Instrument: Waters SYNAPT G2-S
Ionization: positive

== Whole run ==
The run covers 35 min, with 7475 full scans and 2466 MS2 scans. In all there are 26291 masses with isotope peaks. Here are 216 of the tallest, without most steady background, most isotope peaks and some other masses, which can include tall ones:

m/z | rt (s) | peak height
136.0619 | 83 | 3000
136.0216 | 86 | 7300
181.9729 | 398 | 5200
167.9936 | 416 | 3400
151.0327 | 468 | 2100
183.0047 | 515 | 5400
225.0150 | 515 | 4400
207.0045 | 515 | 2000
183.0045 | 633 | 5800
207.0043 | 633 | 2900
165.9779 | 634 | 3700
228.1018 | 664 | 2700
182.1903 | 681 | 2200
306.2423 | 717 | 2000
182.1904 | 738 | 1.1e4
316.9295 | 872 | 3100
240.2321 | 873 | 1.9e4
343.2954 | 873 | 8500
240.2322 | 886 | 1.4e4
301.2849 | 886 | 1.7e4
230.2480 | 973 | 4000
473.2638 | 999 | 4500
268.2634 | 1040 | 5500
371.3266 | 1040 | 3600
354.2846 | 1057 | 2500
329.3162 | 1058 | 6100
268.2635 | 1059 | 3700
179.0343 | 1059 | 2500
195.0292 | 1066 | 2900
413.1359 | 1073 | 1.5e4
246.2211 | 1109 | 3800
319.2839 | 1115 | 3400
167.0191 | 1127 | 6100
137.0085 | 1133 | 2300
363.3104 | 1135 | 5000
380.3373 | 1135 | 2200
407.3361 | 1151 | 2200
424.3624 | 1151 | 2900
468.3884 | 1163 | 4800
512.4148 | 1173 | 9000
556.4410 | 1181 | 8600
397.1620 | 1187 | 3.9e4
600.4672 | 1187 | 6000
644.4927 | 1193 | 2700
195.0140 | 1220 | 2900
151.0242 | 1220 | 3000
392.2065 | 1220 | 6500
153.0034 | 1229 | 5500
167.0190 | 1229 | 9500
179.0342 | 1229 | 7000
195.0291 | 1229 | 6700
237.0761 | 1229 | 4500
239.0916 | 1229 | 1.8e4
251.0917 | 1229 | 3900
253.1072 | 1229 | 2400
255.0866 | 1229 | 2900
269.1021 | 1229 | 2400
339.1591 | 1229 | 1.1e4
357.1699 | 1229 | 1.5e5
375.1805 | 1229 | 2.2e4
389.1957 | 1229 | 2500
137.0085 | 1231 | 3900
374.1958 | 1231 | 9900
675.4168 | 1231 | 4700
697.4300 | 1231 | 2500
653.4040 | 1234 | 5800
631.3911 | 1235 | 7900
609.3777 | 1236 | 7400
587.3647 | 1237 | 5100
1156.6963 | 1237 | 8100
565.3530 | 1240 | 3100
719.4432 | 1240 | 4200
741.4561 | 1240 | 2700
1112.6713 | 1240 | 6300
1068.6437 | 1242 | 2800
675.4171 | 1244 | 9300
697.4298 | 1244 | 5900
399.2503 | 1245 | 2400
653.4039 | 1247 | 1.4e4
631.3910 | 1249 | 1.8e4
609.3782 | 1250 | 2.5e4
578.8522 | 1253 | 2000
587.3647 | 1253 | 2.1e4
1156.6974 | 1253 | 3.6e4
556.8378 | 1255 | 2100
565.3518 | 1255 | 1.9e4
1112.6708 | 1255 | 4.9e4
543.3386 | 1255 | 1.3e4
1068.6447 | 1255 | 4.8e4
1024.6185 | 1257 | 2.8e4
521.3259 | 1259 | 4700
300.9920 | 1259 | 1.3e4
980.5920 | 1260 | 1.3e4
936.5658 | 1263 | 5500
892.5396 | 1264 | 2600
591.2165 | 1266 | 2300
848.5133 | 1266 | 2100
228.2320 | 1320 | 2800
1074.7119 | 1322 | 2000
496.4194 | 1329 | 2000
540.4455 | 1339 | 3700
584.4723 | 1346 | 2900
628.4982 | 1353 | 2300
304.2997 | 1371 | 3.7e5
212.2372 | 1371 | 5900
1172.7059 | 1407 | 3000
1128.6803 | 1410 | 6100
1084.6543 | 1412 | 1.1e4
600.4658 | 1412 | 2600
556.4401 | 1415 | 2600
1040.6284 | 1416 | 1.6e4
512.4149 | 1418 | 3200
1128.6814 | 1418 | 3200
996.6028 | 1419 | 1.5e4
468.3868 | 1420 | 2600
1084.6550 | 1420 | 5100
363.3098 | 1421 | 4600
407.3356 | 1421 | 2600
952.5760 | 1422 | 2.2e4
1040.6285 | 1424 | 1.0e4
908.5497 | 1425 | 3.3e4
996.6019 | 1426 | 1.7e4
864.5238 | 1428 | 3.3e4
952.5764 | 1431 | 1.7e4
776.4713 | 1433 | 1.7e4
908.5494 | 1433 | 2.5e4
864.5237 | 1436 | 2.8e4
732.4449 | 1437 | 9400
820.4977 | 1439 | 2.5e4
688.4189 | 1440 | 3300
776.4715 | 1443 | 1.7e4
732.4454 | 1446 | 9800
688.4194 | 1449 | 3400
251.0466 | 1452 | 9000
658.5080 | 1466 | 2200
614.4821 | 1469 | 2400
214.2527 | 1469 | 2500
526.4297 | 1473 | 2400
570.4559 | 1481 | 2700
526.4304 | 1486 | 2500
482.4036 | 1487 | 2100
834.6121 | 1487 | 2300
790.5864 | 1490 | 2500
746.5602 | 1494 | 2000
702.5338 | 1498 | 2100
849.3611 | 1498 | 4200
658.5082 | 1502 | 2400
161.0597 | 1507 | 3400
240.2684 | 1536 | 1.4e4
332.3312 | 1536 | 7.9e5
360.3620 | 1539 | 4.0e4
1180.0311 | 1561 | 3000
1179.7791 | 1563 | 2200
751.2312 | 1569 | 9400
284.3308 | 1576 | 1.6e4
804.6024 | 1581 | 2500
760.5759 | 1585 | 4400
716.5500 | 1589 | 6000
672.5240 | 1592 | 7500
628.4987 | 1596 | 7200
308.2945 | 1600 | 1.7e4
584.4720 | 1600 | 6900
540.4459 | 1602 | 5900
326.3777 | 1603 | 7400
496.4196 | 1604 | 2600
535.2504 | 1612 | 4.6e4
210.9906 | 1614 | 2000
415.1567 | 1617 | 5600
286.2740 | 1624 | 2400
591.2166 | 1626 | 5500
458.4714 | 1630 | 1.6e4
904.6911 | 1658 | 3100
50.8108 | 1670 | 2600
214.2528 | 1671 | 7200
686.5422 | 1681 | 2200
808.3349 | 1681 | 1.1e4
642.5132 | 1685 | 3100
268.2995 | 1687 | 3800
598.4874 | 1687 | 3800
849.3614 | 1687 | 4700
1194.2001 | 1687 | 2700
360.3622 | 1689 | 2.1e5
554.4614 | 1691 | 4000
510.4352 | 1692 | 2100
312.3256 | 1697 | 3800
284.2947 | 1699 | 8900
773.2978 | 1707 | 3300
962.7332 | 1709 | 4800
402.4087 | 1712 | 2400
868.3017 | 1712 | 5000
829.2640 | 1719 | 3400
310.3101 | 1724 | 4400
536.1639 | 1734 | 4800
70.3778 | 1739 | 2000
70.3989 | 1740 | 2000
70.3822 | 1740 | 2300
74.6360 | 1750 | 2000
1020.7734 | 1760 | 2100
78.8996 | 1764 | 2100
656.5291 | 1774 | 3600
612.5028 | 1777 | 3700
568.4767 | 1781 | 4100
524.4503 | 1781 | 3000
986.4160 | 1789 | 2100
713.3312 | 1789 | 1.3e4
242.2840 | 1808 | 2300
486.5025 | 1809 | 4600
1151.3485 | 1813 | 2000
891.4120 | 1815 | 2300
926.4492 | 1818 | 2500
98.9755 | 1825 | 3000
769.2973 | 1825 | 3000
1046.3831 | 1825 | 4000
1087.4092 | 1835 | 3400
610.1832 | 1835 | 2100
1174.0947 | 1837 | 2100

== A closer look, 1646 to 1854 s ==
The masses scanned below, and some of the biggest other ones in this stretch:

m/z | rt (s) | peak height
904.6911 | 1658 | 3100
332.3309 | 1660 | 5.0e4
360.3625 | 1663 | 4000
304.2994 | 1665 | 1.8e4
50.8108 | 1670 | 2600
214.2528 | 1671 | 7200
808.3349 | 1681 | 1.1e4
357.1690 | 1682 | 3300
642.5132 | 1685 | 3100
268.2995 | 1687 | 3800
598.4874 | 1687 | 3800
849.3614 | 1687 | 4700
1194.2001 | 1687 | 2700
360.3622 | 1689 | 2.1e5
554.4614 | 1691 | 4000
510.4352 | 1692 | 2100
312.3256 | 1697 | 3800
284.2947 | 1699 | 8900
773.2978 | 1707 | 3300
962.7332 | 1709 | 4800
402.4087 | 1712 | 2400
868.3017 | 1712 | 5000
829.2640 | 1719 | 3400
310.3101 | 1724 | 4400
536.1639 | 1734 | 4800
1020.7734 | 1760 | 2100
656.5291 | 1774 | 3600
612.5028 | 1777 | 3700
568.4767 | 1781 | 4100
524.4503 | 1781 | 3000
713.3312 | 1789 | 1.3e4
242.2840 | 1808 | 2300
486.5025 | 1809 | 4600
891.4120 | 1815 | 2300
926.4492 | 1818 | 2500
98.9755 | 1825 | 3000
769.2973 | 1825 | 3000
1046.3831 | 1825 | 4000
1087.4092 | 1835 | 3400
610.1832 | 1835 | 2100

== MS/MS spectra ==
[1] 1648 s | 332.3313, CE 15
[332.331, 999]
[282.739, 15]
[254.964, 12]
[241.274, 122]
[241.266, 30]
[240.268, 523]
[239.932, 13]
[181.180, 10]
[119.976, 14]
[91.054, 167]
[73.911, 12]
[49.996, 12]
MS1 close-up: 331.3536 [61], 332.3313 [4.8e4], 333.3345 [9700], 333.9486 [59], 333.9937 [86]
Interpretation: Best ion formula, uncertain: C23H42N+. This spectrum alone may not be enough to confirm it.
Annotated peaks: m/z 332.331 precursor | m/z 240.268 C16H34N+ (loss of C7H8) | m/z 91.054 C7H7+
Possible structures for C23H42N [M]+ (probability): Benzyl-dimethyl-tetradecylammonium, CCCCCCCCCCCCCC[N+](C)(C)Cc1ccccc1 (0.50) | not listed (0.50)

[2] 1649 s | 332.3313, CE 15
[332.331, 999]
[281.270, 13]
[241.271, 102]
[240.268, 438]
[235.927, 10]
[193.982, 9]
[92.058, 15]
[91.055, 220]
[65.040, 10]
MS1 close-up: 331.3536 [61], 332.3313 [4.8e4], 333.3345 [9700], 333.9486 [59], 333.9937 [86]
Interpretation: Tentatively Benzyl-dimethyl-tetradecylammonium, CCCCCCCCCCCCCC[N+](C)(C)Cc1ccccc1 or a related isomer (C23H42N, [M]+). This spectrum alone may not be enough to confirm it.
Annotated peaks: m/z 332.331 precursor | m/z 240.268 C16H34N+ (loss of C7H8) | m/z 91.055 C7H7+

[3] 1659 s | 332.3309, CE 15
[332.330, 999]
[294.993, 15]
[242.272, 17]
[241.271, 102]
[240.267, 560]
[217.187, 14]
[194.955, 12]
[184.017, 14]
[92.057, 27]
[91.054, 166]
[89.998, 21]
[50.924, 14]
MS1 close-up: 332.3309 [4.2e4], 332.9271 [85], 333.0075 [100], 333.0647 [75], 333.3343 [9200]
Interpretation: Tentatively Benzyl-dimethyl-tetradecylammonium, CCCCCCCCCCCCCC[N+](C)(C)Cc1ccccc1 or a related isomer (C23H42N, [M]+). This spectrum alone may not be enough to confirm it.
Annotated peaks: m/z 332.330 precursor | m/z 240.267 C16H34N+ (loss of C7H8) | m/z 91.054 C7H7+

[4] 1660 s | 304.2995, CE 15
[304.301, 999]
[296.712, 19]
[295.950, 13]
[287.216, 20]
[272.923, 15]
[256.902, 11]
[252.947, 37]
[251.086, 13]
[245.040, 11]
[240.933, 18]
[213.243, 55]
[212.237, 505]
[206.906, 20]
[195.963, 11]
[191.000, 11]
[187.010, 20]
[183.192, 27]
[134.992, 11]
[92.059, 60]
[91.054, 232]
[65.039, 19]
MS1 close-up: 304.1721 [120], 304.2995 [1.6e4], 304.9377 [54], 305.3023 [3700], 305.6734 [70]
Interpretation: Best ion formula, uncertain: C21H38N+. This spectrum alone may not be enough to confirm it.
Annotated peaks: m/z 304.301 precursor | m/z 212.237 C14H30N+ (loss of C7H8) | m/z 91.054 C7H7+
Possible structures for C21H38N [M]+ (probability): Benzododecinium, CCCCCCCCCCCC[N+](C)(C)Cc1ccccc1 (0.54) | not listed (0.46)

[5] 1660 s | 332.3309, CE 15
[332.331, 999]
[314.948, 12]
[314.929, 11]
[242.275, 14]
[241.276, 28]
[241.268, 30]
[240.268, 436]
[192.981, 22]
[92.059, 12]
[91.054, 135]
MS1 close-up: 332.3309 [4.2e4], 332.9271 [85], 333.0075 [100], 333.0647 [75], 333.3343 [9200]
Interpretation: Tentatively Benzyl-dimethyl-tetradecylammonium, CCCCCCCCCCCCCC[N+](C)(C)Cc1ccccc1 or a related isomer (C23H42N, [M]+). Class: Benzene and substituted derivatives.
Annotated peaks: m/z 332.331 precursor | m/z 240.268 C16H34N+ (loss of C7H8) | m/z 91.054 C7H7+

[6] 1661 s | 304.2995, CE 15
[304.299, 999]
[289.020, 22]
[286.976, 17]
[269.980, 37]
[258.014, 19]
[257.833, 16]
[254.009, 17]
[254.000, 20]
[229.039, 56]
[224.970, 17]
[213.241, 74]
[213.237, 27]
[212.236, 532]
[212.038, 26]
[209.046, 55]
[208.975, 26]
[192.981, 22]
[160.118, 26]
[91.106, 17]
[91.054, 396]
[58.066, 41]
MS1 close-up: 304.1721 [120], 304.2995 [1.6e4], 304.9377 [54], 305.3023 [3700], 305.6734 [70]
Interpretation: Best ion formula, uncertain: C21H38N+. This spectrum alone may not be enough to confirm it.
Annotated peaks: m/z 304.299 precursor | m/z 212.236 C14H30N+ (loss of C7H8) | m/z 91.054 C7H7+ | m/z 58.066 C3H8N+
Possible structures for C21H38N [M]+ (probability): Benzododecinium, CCCCCCCCCCCC[N+](C)(C)Cc1ccccc1 (0.54) | not listed (0.46)

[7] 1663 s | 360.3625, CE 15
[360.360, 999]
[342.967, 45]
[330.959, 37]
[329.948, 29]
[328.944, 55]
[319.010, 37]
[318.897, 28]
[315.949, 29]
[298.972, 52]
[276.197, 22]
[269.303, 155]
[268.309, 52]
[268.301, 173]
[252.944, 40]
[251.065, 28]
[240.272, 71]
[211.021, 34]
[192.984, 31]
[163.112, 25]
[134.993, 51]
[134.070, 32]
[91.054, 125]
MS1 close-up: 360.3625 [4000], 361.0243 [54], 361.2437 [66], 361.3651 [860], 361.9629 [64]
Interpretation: Tentatively Cetalkonium, CCCCCCCCCCCCCCCC[N+](C)(C)Cc1ccccc1 or a related isomer (C25H46N, [M]+).

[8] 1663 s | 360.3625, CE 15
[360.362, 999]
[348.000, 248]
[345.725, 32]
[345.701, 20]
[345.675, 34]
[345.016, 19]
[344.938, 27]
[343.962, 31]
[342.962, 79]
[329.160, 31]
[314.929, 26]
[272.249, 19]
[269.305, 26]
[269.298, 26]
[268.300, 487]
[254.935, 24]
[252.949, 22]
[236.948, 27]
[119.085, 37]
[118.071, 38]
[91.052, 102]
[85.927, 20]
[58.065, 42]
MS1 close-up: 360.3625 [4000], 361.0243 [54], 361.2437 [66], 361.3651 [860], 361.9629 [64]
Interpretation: Tentatively Cetalkonium, CCCCCCCCCCCCCCCC[N+](C)(C)Cc1ccccc1 or a related isomer (C25H46N, [M]+). Class: Benzene and substituted derivatives.
Annotated peaks: m/z 360.362 precursor | m/z 268.300 C18H38N+ (loss of C7H8) | m/z 119.085 C9H11+ | m/z 58.065 C3H8N+

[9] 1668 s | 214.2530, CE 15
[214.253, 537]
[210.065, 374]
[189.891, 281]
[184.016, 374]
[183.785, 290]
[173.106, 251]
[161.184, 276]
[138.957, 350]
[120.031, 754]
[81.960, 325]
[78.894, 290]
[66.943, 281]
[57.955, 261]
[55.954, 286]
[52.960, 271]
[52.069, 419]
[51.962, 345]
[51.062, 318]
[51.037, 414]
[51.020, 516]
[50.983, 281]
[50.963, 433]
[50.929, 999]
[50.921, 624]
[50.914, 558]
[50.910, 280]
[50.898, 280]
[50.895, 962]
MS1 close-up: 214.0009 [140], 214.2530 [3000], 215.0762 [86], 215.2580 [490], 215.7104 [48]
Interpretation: Best ion formula, uncertain: C14H32N+. Much of the strong signal is not assigned to this ion.

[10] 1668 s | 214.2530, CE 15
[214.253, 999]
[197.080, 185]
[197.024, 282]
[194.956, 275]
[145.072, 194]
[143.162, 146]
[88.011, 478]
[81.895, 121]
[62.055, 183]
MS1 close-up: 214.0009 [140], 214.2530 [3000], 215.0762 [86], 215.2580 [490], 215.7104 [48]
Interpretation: Best ion formula, uncertain: C14H32N+. Much of the strong signal is not assigned to this ion.

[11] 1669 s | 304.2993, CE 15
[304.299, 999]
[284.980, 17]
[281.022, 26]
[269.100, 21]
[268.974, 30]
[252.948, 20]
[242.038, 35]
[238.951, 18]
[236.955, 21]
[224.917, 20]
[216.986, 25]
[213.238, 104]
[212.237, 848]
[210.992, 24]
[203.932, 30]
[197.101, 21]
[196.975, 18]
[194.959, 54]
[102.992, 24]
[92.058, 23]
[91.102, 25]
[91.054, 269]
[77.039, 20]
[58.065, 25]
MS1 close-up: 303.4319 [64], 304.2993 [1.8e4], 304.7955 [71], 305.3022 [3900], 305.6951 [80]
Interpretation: Tentatively Benzododecinium, CCCCCCCCCCCC[N+](C)(C)Cc1ccccc1 or a related isomer (C21H38N, [M]+). This spectrum alone may not be enough to confirm it.
Annotated peaks: m/z 304.299 precursor | m/z 212.237 C14H30N+ (loss of C7H8) | m/z 91.054 C7H7+

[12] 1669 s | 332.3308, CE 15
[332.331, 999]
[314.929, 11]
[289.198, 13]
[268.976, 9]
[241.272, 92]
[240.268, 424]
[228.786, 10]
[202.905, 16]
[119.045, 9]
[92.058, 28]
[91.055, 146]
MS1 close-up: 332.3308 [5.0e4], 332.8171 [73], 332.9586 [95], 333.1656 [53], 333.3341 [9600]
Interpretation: Tentatively Benzyl-dimethyl-tetradecylammonium, CCCCCCCCCCCCCC[N+](C)(C)Cc1ccccc1 or a related isomer (C23H42N, [M]+). This spectrum alone may not be enough to confirm it.
Annotated peaks: m/z 332.331 precursor | m/z 240.268 C16H34N+ (loss of C7H8) | m/z 91.055 C7H7+

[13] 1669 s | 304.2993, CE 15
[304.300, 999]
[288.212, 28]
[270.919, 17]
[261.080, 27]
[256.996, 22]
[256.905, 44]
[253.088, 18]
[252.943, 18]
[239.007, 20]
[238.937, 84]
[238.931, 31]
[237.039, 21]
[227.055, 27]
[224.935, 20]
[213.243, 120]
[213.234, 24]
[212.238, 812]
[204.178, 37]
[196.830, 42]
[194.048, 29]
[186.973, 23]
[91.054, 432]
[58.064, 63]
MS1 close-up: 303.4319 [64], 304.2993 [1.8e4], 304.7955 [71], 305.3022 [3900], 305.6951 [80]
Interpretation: Best ion formula, uncertain: C21H38N+. This spectrum alone may not be enough to confirm it.
Annotated peaks: m/z 304.300 precursor | m/z 212.238 C14H30N+ (loss of C7H8) | m/z 91.054 C7H7+ | m/z 58.064 C3H8N+
Possible structures for C21H38N [M]+ (probability): Benzododecinium, CCCCCCCCCCCC[N+](C)(C)Cc1ccccc1 (0.54) | not listed (0.46)

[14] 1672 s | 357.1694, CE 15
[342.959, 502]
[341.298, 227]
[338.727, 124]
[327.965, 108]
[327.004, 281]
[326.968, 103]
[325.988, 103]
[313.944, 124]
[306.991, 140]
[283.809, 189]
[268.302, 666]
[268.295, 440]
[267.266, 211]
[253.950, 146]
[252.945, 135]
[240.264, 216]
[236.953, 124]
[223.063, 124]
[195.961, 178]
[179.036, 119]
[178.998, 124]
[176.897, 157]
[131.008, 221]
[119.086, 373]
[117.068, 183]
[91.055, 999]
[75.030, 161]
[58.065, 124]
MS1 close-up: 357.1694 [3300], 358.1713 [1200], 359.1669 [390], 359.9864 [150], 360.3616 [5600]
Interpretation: Best ion formula, uncertain: C21H25O5+. Much of the strong signal is not assigned to this ion.

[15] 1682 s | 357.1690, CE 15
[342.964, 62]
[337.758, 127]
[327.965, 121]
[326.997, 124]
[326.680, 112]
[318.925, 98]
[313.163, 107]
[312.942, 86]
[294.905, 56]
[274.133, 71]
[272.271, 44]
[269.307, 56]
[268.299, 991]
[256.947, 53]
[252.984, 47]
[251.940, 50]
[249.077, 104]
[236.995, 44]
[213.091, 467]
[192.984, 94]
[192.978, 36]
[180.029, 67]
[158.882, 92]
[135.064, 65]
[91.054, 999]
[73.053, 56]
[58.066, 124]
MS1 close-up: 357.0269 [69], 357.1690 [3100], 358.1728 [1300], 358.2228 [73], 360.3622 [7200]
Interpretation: Best ion formula, uncertain: C21H25O5+. Much of the strong signal is not assigned to this ion.

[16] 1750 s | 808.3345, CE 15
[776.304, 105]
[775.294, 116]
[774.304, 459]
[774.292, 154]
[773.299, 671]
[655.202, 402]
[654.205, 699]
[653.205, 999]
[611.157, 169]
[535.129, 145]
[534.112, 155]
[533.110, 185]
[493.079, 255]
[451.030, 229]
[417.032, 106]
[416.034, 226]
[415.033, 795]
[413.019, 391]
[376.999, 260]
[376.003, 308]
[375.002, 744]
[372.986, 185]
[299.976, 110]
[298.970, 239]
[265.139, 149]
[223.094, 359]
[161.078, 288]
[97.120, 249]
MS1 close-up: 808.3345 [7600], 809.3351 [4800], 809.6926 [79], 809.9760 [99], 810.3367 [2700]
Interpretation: Mass differences fit CH4O to 776.304, H2O + NH3 to 773.299. Formula: undetermined. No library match.

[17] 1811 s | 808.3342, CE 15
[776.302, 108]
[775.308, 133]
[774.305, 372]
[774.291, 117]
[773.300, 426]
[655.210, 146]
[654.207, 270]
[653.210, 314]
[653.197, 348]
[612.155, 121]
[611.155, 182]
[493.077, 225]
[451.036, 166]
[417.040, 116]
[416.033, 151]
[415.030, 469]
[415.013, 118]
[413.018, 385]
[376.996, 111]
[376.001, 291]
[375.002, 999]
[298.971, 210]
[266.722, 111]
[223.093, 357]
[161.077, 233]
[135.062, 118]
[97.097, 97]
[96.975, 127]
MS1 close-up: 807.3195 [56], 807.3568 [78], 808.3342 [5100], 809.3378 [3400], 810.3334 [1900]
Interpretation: Mass differences fit CH4O to 776.302, H2O + NH3 to 773.300. Formula: undetermined. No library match.

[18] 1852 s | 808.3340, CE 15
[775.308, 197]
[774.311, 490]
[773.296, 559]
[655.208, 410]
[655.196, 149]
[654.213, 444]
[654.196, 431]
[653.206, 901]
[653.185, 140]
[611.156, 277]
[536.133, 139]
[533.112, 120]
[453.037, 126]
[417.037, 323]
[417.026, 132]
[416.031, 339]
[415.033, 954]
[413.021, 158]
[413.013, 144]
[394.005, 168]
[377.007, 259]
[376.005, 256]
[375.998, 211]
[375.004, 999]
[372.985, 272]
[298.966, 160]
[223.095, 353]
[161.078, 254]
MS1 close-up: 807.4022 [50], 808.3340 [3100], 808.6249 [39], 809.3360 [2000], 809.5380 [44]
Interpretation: Mass differences fit H2O + NH3 to 773.296. Formula: undetermined. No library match.

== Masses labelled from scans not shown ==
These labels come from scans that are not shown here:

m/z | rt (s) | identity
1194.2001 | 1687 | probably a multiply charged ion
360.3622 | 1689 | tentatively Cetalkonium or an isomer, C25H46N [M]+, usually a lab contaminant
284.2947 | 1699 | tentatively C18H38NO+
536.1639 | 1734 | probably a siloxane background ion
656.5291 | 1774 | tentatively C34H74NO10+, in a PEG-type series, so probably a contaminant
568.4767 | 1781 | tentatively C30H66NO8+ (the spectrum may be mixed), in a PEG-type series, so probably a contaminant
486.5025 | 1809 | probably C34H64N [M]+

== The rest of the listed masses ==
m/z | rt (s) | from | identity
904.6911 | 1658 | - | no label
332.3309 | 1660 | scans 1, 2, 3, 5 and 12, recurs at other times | tentatively Benzyl-dimethyl-tetradecylammonium or an isomer, C23H42N [M]+, usually a lab contaminant (perhaps background, or a peak's tail)
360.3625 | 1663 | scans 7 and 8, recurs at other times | tentatively Cetalkonium or an isomer, C25H46N [M]+, usually a lab contaminant (perhaps background, or a peak's tail)
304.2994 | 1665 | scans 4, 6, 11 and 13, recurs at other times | tentatively Benzododecinium or an isomer, C21H38N [M]+, usually a lab contaminant (perhaps background, or a peak's tail)
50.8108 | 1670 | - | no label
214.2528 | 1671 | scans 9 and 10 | tentatively C14H32N+ (the spectrum may be mixed)
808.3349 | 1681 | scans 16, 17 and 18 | no label
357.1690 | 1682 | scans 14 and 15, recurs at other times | tentatively C21H25O5+ (the spectrum may be mixed) (perhaps background, or a peak's tail)
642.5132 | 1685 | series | probably an ethoxylated polymer, one of a series with steps of C2H4O
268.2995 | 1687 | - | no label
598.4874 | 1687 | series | probably an ethoxylated polymer, one of a series with steps of C2H4O
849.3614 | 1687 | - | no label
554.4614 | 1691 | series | probably an ethoxylated polymer, one of a series with steps of C2H4O
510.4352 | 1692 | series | probably an ethoxylated polymer, one of a series with steps of C2H4O
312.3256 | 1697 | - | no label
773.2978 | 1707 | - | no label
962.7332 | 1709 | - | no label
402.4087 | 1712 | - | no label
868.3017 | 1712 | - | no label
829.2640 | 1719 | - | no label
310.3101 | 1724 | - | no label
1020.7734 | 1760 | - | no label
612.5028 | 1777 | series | probably an ethoxylated polymer, one of a series with steps of C2H4O
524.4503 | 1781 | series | probably an ethoxylated polymer, one of a series with steps of C2H4O
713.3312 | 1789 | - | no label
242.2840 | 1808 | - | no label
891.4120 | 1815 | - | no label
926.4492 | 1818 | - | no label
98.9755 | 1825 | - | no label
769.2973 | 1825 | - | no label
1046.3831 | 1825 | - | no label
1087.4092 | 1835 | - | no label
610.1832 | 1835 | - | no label